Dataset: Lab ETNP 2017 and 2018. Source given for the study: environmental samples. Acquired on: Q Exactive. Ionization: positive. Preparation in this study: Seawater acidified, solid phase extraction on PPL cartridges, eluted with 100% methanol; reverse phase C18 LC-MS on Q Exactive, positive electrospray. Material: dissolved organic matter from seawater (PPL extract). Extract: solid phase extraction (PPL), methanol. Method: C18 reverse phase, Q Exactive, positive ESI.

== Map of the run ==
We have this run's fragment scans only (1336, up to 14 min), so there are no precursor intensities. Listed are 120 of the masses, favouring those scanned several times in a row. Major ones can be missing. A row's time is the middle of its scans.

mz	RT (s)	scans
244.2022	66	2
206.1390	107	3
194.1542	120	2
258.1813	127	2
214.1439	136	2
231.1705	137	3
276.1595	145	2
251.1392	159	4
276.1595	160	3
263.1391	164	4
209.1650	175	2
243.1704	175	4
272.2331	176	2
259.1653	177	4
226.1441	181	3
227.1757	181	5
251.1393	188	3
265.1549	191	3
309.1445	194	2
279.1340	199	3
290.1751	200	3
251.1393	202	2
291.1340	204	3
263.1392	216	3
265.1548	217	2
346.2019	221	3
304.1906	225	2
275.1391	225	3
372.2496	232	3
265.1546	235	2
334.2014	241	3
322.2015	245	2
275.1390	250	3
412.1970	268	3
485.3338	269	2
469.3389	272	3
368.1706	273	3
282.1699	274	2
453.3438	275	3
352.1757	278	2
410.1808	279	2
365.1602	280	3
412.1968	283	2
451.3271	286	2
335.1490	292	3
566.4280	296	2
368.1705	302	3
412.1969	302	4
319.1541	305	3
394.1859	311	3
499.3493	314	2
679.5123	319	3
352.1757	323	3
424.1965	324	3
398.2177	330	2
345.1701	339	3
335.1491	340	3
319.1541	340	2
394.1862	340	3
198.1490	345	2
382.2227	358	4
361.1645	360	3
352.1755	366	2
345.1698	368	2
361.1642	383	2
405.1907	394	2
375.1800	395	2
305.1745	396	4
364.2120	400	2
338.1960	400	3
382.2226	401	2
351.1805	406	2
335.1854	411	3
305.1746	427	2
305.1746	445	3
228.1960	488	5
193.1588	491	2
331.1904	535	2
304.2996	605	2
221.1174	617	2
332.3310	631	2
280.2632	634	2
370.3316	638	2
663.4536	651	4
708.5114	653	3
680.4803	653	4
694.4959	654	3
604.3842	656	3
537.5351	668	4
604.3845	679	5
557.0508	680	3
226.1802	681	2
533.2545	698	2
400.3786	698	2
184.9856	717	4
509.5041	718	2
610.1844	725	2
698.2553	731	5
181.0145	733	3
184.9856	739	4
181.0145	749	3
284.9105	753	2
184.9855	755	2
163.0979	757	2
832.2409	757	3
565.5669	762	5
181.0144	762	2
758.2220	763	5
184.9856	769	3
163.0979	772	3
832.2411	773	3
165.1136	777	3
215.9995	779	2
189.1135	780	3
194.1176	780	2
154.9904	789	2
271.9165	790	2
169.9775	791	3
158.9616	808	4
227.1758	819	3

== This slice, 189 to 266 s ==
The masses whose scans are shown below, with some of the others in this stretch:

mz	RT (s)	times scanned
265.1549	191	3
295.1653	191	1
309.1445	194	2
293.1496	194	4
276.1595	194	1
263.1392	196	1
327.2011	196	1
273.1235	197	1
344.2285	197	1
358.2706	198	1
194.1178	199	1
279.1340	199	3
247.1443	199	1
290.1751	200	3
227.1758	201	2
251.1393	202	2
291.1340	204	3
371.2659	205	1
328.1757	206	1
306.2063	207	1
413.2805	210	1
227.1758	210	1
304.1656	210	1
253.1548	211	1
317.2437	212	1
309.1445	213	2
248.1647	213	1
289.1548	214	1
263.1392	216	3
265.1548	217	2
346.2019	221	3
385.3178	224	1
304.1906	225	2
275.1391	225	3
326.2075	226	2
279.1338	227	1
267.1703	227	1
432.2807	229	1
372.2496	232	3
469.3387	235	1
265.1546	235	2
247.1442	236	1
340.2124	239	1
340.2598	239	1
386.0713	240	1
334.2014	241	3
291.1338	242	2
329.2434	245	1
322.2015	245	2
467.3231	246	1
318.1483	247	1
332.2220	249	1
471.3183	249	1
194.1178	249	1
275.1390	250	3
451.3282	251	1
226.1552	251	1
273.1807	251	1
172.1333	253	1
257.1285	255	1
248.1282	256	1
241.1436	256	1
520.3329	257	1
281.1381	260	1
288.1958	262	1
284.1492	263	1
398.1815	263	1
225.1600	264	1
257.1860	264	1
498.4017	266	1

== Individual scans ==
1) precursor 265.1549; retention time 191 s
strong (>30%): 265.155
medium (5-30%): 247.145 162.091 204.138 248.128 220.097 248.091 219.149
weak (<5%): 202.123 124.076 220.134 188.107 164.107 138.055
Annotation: Composition C14H21N2O3+; not identified further.
Peak formulas, by exact mass: 265.155: precursor | 248.128: C14H18NO3+ (loss of NH3) | 247.145: C14H19N2O2+ (loss of H2O) | 220.134: C13H18NO2+ (loss of CH3NO) | 220.097: C12H14NO3+ (loss of C2H7N) | 219.149: C13H19N2O+ (loss of CH2O2) | 204.138: C13H18NO+ (loss of CH3NO2) | 202.123: C13H16NO+ (loss of CH5NO2) | 188.107: C12H14NO+ (loss of C2H7NO2) | 164.107: C10H14NO+ | 162.091: C10H12NO+ | 138.055: C7H8NO2+ | 124.076: C7H10NO+

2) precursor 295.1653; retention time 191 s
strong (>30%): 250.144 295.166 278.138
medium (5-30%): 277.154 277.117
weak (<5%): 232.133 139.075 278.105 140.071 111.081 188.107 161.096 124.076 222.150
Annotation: Composition C15H23N2O4+; not identified further.
Peak formulas, by exact mass: 295.166: precursor | 278.138: C15H20NO4+ (loss of NH3) | 277.154: C15H21N2O3+ (loss of H2O) | 250.144: C14H20NO3+ (loss of CH3NO) | 232.133: C14H18NO2+ (loss of CH5NO2) | 139.075: C8H11O2+

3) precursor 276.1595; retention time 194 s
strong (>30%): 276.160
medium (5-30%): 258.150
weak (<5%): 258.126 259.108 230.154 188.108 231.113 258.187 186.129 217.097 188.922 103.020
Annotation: Composition C16H22NO3+; not identified further.
Peak formulas, by exact mass: 276.160: precursor | 258.150: C16H20NO2+ (loss of H2O) | 258.126: C16H18O3+• | 230.154: C15H20NO+ (loss of CH2O2) | 188.108: C12H14NO+ (loss of C4H8O2)
Ranked candidates for C16H21NO3 [M+H]+: Annotine, CC12CC34C5CCCN3CC=CC4(O)C1CC5OC2=O: 30% | CC1CC=CC(=O)C1C(O)C1=CCCN2C(=O)CCC12: 3% | CC1CC2C(=O)C(=O)C3=CCCN4CCCC32C4(O)C1 (in silico): 3% | none of these: 64%

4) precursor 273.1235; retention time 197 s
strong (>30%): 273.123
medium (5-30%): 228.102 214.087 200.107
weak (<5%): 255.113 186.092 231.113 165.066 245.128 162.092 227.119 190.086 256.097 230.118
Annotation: Composition C15H17N2O3+; not identified further.
Peak formulas, by exact mass: 273.123: precursor | 256.097: C15H14NO3+ (loss of NH3) | 255.113: C15H15N2O2+ (loss of H2O) | 245.128: C14H17N2O2+ (loss of CO) | 231.113: C13H15N2O2+ (loss of C2H2O) | 230.118: C14H16NO2+ (loss of HNCO) | 228.102: C14H14NO2+ (loss of CH3NO) | 214.087: C13H12NO2+ (loss of C2H5NO) | 200.107: C13H14NO+ (loss of C2H3NO2) | 190.086: C11H12NO2+ (loss of C4H5NO) | 186.092: C12H12NO+ (loss of C3H5NO2) | 165.066: C8H9N2O2+ | 162.092: C10H12NO+

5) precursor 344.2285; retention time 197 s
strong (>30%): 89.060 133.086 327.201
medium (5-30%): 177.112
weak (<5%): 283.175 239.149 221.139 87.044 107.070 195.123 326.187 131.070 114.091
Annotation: heptaethylene glycol, OCCOCCOCCOCCOCCOCCOCCO; C14H30O8, [M+NH4]+. No standard was run.
Peak formulas, by exact mass: 327.201: C14H31O8+ (loss of NH3) | 177.112: C8H17O4+ (*CCOCCOCCOCCO) | 133.086: C6H13O3+ (*CCOCCOCCO) | 89.060: C4H9O2+ (*CCOCCO)
Ranked candidates for C14H30O8 [M+NH4]+: heptaethylene glycol, OCCOCCOCCOCCOCCOCCOCCO: 96% | none of these: 4%

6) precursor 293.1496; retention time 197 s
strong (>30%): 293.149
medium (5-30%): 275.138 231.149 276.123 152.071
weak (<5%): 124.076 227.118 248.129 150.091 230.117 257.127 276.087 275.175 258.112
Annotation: Composition C15H21N2O4+; not identified further.
Peak formulas, by exact mass: 293.149: precursor | 276.123: C15H18NO4+ (loss of NH3) | 275.138: C15H19N2O3+ (loss of H2O) | 258.112: C15H16NO3+ (loss of H2O + NH3) | 257.127: C15H17N2O2+ (loss of 2 H2O) | 248.129: C14H18NO3+ (loss of CH3NO) | 231.149: C14H19N2O+ (loss of CH2O3) | 230.117: C14H16NO2+ (loss of CH5NO2) | 227.118: C14H15N2O+ | 152.071: C8H10NO2+ | 150.091: C9H12NO+ | 124.076: C7H10NO+

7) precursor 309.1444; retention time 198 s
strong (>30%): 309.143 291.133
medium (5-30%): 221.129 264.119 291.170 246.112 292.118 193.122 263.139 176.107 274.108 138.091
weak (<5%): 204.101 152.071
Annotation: Composition C15H21N2O5+; not identified further.
Peak formulas, by exact mass: 309.143: precursor | 292.118: C15H18NO5+ (loss of NH3) | 291.133: C15H19N2O4+ (loss of H2O) | 274.108: C15H16NO4+ (loss of H2O + NH3) | 263.139: C14H19N2O3+ (loss of CH2O2) | 246.112: C14H16NO3+ (loss of CH5NO2) | 221.129: C12H17N2O2+ (loss of C3H4O3) | 204.101: C12H14NO2+ | 193.122: C12H17O2+ | 176.107: C11H14NO+ | 152.071: C8H10NO2+ | 138.091: C8H12NO+

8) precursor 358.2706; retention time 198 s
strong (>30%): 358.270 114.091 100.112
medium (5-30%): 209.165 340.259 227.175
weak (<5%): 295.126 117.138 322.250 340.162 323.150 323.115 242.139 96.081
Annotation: C18H36N3O4+; most likely C18H35N3O4 as [M+H]+. No structure assigned.
Peak formulas, by exact mass: 358.270: precursor | 340.259: C18H34N3O3+ (loss of H2O) | 322.250: C18H32N3O2+ (loss of 2 H2O) | 227.175: C12H23N2O2+ | 209.165: C12H21N2O+ | 117.138: C6H17N2+ | 114.091: C6H12NO+ | 100.112: C6H14N+
Ranked candidates for C18H35N3O4 [M+H]+: 6-[6-(6-aminohexanoylamino)hexanoylamino]hexanoic acid, NCCCCCC(=O)NCCCCCC(=O)NCCCCCC(=O)O: 6% | NCCCCCCNC(=O)CCCCC(=O)NCCCCCC(=O)O (in silico): 5% | none of these: 89%

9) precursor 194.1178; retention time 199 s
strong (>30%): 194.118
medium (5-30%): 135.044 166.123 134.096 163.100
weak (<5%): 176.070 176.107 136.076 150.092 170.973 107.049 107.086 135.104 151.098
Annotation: Composition C11H16NO2+; not identified further.
Peak formulas, by exact mass: 194.118: precursor | 176.107: C11H14NO+ (loss of H2O) | 166.123: C10H16NO+ (loss of CO) | 163.100: C10H13NO+• | 150.092: C9H12NO+ (loss of C2H4O) | 136.076: C8H10NO+ (loss of C3H6O) | 135.044: C8H7O2+ (loss of C3H9N) | 134.096: C9H12N+ (loss of C2H4O2)

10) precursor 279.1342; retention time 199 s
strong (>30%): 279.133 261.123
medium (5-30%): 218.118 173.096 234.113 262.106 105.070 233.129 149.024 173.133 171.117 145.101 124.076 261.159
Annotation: Ion formula probably C14H19N2O4+.
Peak formulas, by exact mass: 279.133: precursor | 261.123: C14H17N2O3+ (loss of H2O) | 234.113: C13H16NO3+ (loss of CH3NO) | 233.129: C13H17N2O2+ (loss of CH2O2) | 218.118: C13H16NO2+ (loss of CH3NO2) | 173.133: C13H17+ | 173.096: C12H13O+ | 171.117: C13H15+ | 149.024: C8H5O3+ | 145.101: C11H13+ | 124.076: C7H10NO+ | 105.070: C8H9+

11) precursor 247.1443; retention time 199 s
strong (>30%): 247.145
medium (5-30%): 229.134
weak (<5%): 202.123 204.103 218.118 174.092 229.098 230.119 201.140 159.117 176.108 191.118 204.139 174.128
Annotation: Composition C14H19N2O2+; not identified further.
Peak formulas, by exact mass: 247.145: precursor | 229.134: C14H17N2O+ (loss of H2O) | 218.118: C13H16NO2+ (loss of CH3N) | 204.139: C13H18NO+ (loss of HNCO) | 204.103: C12H14NO2+ (loss of C2H5N) | 202.123: C13H16NO+ (loss of CH3NO) | 191.118: C11H15N2O+ (loss of C3H4O) | 176.108: C11H14NO+ (loss of C3H5NO) | 174.128: C12H16N+ (loss of C2H3NO2) | 174.092: C11H12NO+ (loss of C3H7NO) | 159.117: C12H15+ (loss of C2H4N2O2)

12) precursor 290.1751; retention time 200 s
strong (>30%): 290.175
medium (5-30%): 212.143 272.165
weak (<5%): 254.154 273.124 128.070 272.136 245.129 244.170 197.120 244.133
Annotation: Composition C17H24NO3+; not identified further.
Peak formulas, by exact mass: 290.175: precursor | 272.165: C17H22NO2+ (loss of H2O) | 254.154: C17H20NO+ (loss of 2 H2O) | 244.170: C16H22NO+ (loss of CH2O2) | 244.133: C15H18NO2+ (loss of C2H6O) | 212.143: C15H18N+ (loss of C2H6O3) | 128.070: C6H10NO2+

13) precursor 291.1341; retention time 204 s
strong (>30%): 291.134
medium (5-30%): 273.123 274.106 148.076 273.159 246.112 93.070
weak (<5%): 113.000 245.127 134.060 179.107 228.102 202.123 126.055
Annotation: Composition C15H19N2O4+; not identified further.
Peak formulas, by exact mass: 291.134: precursor | 274.106: C15H16NO4+ (loss of NH3) | 273.123: C15H17N2O3+ (loss of H2O) | 246.112: C14H16NO3+ (loss of CH3NO) | 228.102: C14H14NO2+ (loss of CH5NO2) | 202.123: C13H16NO+ (loss of C2H3NO3) | 179.107: C11H15O2+ | 148.076: C9H10NO+ | 134.060: C8H8NO+ | 126.055: C6H8NO2+ | 93.070: C7H9+

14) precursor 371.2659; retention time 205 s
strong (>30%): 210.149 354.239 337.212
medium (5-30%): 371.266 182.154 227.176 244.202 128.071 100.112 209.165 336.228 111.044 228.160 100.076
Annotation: Composition C18H35N4O4+; not identified further.
Peak formulas, by exact mass: 371.266: precursor | 354.239: C18H32N3O4+ (loss of NH3) | 336.228: C18H30N3O3+ (loss of H2O + NH3) | 244.202: C12H26N3O2+ | 228.160: C12H22NO3+ | 227.176: C12H23N2O2+ | 210.149: C12H20NO2+ | 209.165: C12H21N2O+ | 182.154: C11H20NO+ | 128.071: C6H10NO2+ | 111.044: C6H7O2+ | 100.112: C6H14N+ | 100.076: C5H10NO+

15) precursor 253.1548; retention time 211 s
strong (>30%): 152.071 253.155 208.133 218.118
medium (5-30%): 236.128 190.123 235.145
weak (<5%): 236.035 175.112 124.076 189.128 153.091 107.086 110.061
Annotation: Ion formula probably C13H21N2O3+.
Peak formulas, by exact mass: 253.155: precursor | 236.128: C13H18NO3+ (loss of NH3) | 218.118: C13H16NO2+ (loss of H2O + NH3) | 208.133: C12H18NO2+ (loss of CH3NO) | 190.123: C12H16NO+ (loss of CH5NO2) | 152.071: C8H10NO2+

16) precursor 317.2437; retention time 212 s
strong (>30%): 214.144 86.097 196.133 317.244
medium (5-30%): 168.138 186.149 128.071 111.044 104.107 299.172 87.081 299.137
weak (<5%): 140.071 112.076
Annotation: C16H33N2O4+; most likely C16H32N2O4 as [M+H]+. No structure assigned.
Peak formulas, by exact mass: 317.244: precursor | 214.144: C11H20NO3+ | 186.149: C10H20NO2+ | 168.138: C10H18NO+ | 128.071: C6H10NO2+ | 111.044: C6H7O2+ | 104.107: C5H14NO+ | 87.081: C5H11O+ | 86.097: C5H12N+
Ranked candidates for C16H32N2O4 [M+H]+: O=C(CCCCC(=O)NCCCCCO)NCCCCCO (in silico): 15% | none of these: 85%

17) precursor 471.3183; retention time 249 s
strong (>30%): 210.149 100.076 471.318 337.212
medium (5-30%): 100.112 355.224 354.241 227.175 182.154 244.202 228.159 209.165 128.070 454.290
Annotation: C23H43N4O6+; most likely C23H42N4O6 as [M+H]+. No structure assigned.
Peak formulas, by exact mass: 471.318: precursor | 454.290: C23H40N3O6+ (loss of NH3) | 355.224: C18H31N2O5+ | 337.212: C18H29N2O4+ | 244.202: C12H26N3O2+ | 228.159: C12H22NO3+ | 227.175: C12H23N2O2+ | 210.149: C12H20NO2+ | 209.165: C12H21N2O+ | 182.154: C11H20NO+ | 128.070: C6H10NO2+ | 100.112: C6H14N+ | 100.076: C5H10NO+

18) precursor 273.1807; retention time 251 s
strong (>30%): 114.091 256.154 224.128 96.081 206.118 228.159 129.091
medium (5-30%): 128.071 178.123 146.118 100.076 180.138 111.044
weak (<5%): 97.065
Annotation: C13H25N2O4+; most likely C13H24N2O4 as [M+H]+. No structure assigned. Likely class: Fatty Acyls.
Peak formulas, by exact mass: 256.154: C13H22NO4+ (loss of NH3) | 228.159: C12H22NO3+ (loss of CH3NO) | 224.128: C12H18NO3+ | 206.118: C12H16NO2+ | 180.138: C11H18NO+ (loss of C2H7NO3) | 178.123: C11H16NO+ | 146.118: C7H16NO2+ | 129.091: C7H13O2+ | 128.071: C6H10NO2+ | 114.091: C6H12NO+ | 111.044: C6H7O2+ | 100.076: C5H10NO+ | 96.081: C6H10N+
Ranked candidates for C13H24N2O4 [M+H]+: COC(=O)CCCCCNC(=O)CCCCC(N)=O (in silico): 19% | none of these: 81%

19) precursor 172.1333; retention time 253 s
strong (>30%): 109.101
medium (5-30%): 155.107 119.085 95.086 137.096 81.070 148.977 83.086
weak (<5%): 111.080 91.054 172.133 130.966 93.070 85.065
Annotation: C9H18NO2+; most likely C9H14O2 as [M+NH4]+. No structure assigned.
Peak formulas, by exact mass: 172.133: precursor | 155.107: C9H15O2+ (loss of NH3) | 137.096: C9H13O+ (loss of H2O + NH3) | 119.085: C9H11+ (loss of 2 H2O + NH3) | 111.080: C7H11O+ (loss of C2H7NO) | 109.101: C8H13+ (loss of CH5NO2) | 95.086: C7H11+ (loss of C2H7NO2) | 83.086: C6H11+ (loss of C3H7NO2) | 81.070: C6H9+ (loss of C3H9NO2)

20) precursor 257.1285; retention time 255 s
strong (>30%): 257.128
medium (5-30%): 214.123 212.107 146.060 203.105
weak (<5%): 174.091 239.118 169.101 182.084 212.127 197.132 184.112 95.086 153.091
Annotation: Composition C15H17N2O2+; not identified further.
Peak formulas, by exact mass: 257.128: precursor | 239.118: C15H15N2O+ (loss of H2O) | 214.123: C14H16NO+ (loss of HNCO) | 212.107: C14H14NO+ (loss of CH3NO) | 184.112: C13H14N+ (loss of C2H3NO2) | 182.084: C12H10N2+• | 174.091: C11H12NO+ (loss of C4H5NO) | 169.101: C13H13+ (loss of C2H4N2O2) | 153.091: C9H13O2+ | 146.060: C9H8NO+ | 95.086: C7H11+

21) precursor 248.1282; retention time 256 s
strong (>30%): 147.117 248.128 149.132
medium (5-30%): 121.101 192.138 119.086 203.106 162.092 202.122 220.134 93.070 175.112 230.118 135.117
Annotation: Composition C14H18NO3+; not identified further.
Peak formulas, by exact mass: 248.128: precursor | 230.118: C14H16NO2+ (loss of H2O) | 220.134: C13H18NO2+ (loss of CO) | 203.106: C13H15O2+ (loss of CH3NO) | 202.122: C13H16NO+ (loss of CH2O2) | 192.138: C12H18NO+ (loss of C2O2) | 175.112: C12H15O+ (loss of C2H3NO2) | 162.092: C10H12NO+ (loss of C4H6O2) | 149.132: C11H17+ (loss of C3HNO3) | 147.117: C11H15+ | 135.117: C10H15+ | 121.101: C9H13+ | 119.086: C9H11+ | 93.070: C7H9+

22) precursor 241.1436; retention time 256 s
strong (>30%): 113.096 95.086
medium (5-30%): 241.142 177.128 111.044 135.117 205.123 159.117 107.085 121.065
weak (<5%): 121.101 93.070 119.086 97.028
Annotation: C13H21O4+; most likely C13H20O4 as [M+H]+. No structure assigned.
Peak formulas, by exact mass: 241.142: precursor | 205.123: C13H17O2+ (loss of 2 H2O) | 177.128: C12H17O+ (loss of CH2O2 + H2O) | 159.117: C12H15+ | 135.117: C10H15+ | 121.101: C9H13+ | 121.065: C8H9O+ | 113.096: C7H13O+ | 111.044: C6H7O2+ | 107.085: C8H11+ | 95.086: C7H11+

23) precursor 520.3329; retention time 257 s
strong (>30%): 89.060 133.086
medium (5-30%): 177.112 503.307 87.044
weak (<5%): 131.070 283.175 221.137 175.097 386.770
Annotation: Neutral formula C22H46O12 ([M+NH4]+); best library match undecaethylene glycol, SMILES OCCOCCOCCOCCOCCOCCOCCOCCOCCOCCOCCO. A positional isomer or stereoisomer could give the same spectrum. (Organic oxygen compounds > Organooxygen compounds).
Peak formulas, by exact mass: 503.307: C22H47O12+ (loss of NH3) | 221.137: C10H21O5+ (*CCOCCOCCOCCOCCO) | 177.112: C8H17O4+ (*CCOCCOCCOCCO) | 175.097: C8H15O4+ | 133.086: C6H13O3+ (*CCOCCOCCO) | 131.070: C6H11O3+ | 89.060: C4H9O2+ (*CCOCCO) | 87.044: C4H7O2+

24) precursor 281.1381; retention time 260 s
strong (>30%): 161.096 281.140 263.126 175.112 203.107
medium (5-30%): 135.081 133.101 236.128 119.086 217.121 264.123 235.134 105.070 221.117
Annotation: C15H21O5+; most likely C15H20O5 as [M+H]+. No structure assigned.
Peak formulas, by exact mass: 281.140: precursor | 235.134: C14H19O3+ (loss of CH2O2) | 221.117: C13H17O3+ (loss of C2H4O2) | 203.107: C13H15O2+ (loss of C2H6O3) | 175.112: C12H15O+ | 161.096: C11H13O+ | 135.081: C9H11O+ | 133.101: C10H13+ | 119.086: C9H11+ | 105.070: C8H9+

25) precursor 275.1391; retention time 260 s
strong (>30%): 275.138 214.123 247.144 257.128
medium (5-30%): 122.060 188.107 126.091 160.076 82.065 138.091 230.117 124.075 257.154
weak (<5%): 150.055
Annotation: Composition C15H19N2O3+; not identified further.
Peak formulas, by exact mass: 275.138: precursor | 257.128: C15H17N2O2+ (loss of H2O) | 247.144: C14H19N2O2+ (loss of CO) | 230.117: C14H16NO2+ (loss of CH3NO) | 214.123: C14H16NO+ (loss of CH3NO2) | 188.107: C12H14NO+ (loss of C3H5NO2) | 160.076: C10H10NO+ | 150.055: C8H8NO2+ | 138.091: C8H12NO+ | 126.091: C7H12NO+ | 124.075: C7H10NO+ | 122.060: C7H8NO+ | 82.065: C5H8N+

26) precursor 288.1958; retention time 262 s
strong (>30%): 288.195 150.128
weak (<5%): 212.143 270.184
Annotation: Composition C18H26NO2+; not identified further.
Peak formulas, by exact mass: 288.195: precursor | 150.128: C10H16N+

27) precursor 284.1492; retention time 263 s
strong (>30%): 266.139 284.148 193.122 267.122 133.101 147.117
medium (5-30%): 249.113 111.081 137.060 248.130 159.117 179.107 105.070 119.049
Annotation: Composition C14H22NO5+; not identified further.
Peak formulas, by exact mass: 284.148: precursor | 267.122: C14H19O5+ (loss of NH3) | 266.139: C14H20NO4+ (loss of H2O) | 249.113: C14H17O4+ (loss of H2O + NH3) | 193.122: C12H17O2+ (loss of C2H5NO3) | 179.107: C11H15O2+ | 159.117: C12H15+ | 147.117: C11H15+ | 137.060: C8H9O2+ | 133.101: C10H13+ | 119.049: C8H7O+ | 111.081: C7H11O+ | 105.070: C8H9+

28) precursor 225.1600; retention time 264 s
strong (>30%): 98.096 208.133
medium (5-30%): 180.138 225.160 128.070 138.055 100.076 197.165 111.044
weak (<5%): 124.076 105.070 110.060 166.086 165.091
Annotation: Composition C12H21N2O2+; not identified further.
Peak formulas, by exact mass: 225.160: precursor | 208.133: C12H18NO2+ (loss of NH3) | 197.165: C11H21N2O+ (loss of CO) | 180.138: C11H18NO+ (loss of CH3NO) | 138.055: C7H8NO2+ (loss of C5H13N) | 128.070: C6H10NO2+ (loss of C6H11N) | 124.076: C7H10NO+ | 111.044: C6H7O2+ | 100.076: C5H10NO+ | 98.096: C6H12N+

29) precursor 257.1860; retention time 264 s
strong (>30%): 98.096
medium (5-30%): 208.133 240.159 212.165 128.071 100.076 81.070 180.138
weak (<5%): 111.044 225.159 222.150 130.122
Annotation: C13H25N2O3+; most likely C13H24N2O3 as [M+H]+. No structure assigned.
Peak formulas, by exact mass: 240.159: C13H22NO3+ (loss of NH3) | 225.159: C12H21N2O2+ (loss of CH4O) | 212.165: C12H22NO2+ (loss of CH3NO) | 208.133: C12H18NO2+ | 180.138: C11H18NO+ (loss of C2H7NO2) | 128.071: C6H10NO2+ | 111.044: C6H7O2+ | 100.076: C5H10NO+ | 98.096: C6H12N+ | 81.070: C6H9+

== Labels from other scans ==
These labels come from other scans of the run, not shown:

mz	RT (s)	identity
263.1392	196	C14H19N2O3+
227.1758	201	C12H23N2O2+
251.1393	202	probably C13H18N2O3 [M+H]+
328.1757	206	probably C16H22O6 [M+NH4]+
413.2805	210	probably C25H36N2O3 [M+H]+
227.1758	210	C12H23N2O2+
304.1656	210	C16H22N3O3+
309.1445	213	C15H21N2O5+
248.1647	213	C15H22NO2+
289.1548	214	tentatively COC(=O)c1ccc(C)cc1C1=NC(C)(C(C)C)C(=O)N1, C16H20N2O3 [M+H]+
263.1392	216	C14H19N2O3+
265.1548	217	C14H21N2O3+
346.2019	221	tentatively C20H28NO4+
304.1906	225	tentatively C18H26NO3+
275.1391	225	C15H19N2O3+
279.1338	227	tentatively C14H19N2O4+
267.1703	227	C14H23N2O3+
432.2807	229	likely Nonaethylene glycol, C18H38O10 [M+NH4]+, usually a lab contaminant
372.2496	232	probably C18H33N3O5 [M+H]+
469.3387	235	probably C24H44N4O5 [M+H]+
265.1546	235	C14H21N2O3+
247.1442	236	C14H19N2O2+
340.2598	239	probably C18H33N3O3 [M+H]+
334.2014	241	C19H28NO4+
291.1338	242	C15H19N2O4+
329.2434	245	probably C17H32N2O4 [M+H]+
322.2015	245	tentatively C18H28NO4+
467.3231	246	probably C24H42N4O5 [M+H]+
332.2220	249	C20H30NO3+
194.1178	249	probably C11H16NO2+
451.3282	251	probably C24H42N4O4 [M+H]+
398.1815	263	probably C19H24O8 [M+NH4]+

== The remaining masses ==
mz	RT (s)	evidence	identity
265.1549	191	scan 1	C14H21N2O3+
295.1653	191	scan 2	C15H23N2O4+
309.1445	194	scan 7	C15H21N2O5+
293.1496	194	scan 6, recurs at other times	C15H21N2O4+ (perhaps background, or a peak's tail)
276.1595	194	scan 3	C16H22NO3+
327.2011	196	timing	probably [M+H]+ of the molecule that gives 344.2285 (heptaethylene glycol), usually a lab contaminant
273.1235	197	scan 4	C15H17N2O3+
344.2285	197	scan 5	heptaethylene glycol, C14H30O8 [M+NH4]+, usually a lab contaminant
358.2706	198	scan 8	probably C18H35N3O4 [M+H]+
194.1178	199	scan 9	C11H16NO2+
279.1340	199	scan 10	tentatively C14H19N2O4+
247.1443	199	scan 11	C14H19N2O2+
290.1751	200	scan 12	C17H24NO3+
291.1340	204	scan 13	C15H19N2O4+
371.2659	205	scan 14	C18H35N4O4+
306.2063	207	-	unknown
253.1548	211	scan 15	tentatively C13H21N2O3+
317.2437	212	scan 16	probably C16H32N2O4 [M+H]+
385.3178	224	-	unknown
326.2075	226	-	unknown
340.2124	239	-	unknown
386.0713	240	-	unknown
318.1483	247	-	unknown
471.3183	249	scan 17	probably C23H42N4O6 [M+H]+
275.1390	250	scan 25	C15H19N2O3+
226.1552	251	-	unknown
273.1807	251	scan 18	probably C13H24N2O4 [M+H]+
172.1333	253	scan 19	probably C9H14O2 [M+NH4]+
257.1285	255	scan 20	C15H17N2O2+
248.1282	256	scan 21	C14H18NO3+
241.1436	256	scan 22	probably C13H20O4 [M+H]+
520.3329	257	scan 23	putatively undecaethylene glycol, C22H46O12 [M+NH4]+, usually a lab contaminant
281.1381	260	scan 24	probably C15H20O5 [M+H]+
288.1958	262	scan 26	C18H26NO2+
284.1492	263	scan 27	C14H22NO5+
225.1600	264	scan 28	C12H21N2O2+
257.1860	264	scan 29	probably C13H24N2O3 [M+H]+
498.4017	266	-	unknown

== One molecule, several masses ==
- At 197 s, 2 masses probably come from one molecule, heptaethylene glycol (C14H30O8), usually a lab contaminant: 344.2285 [M+NH4]+ and 327.2011 [M+H]+.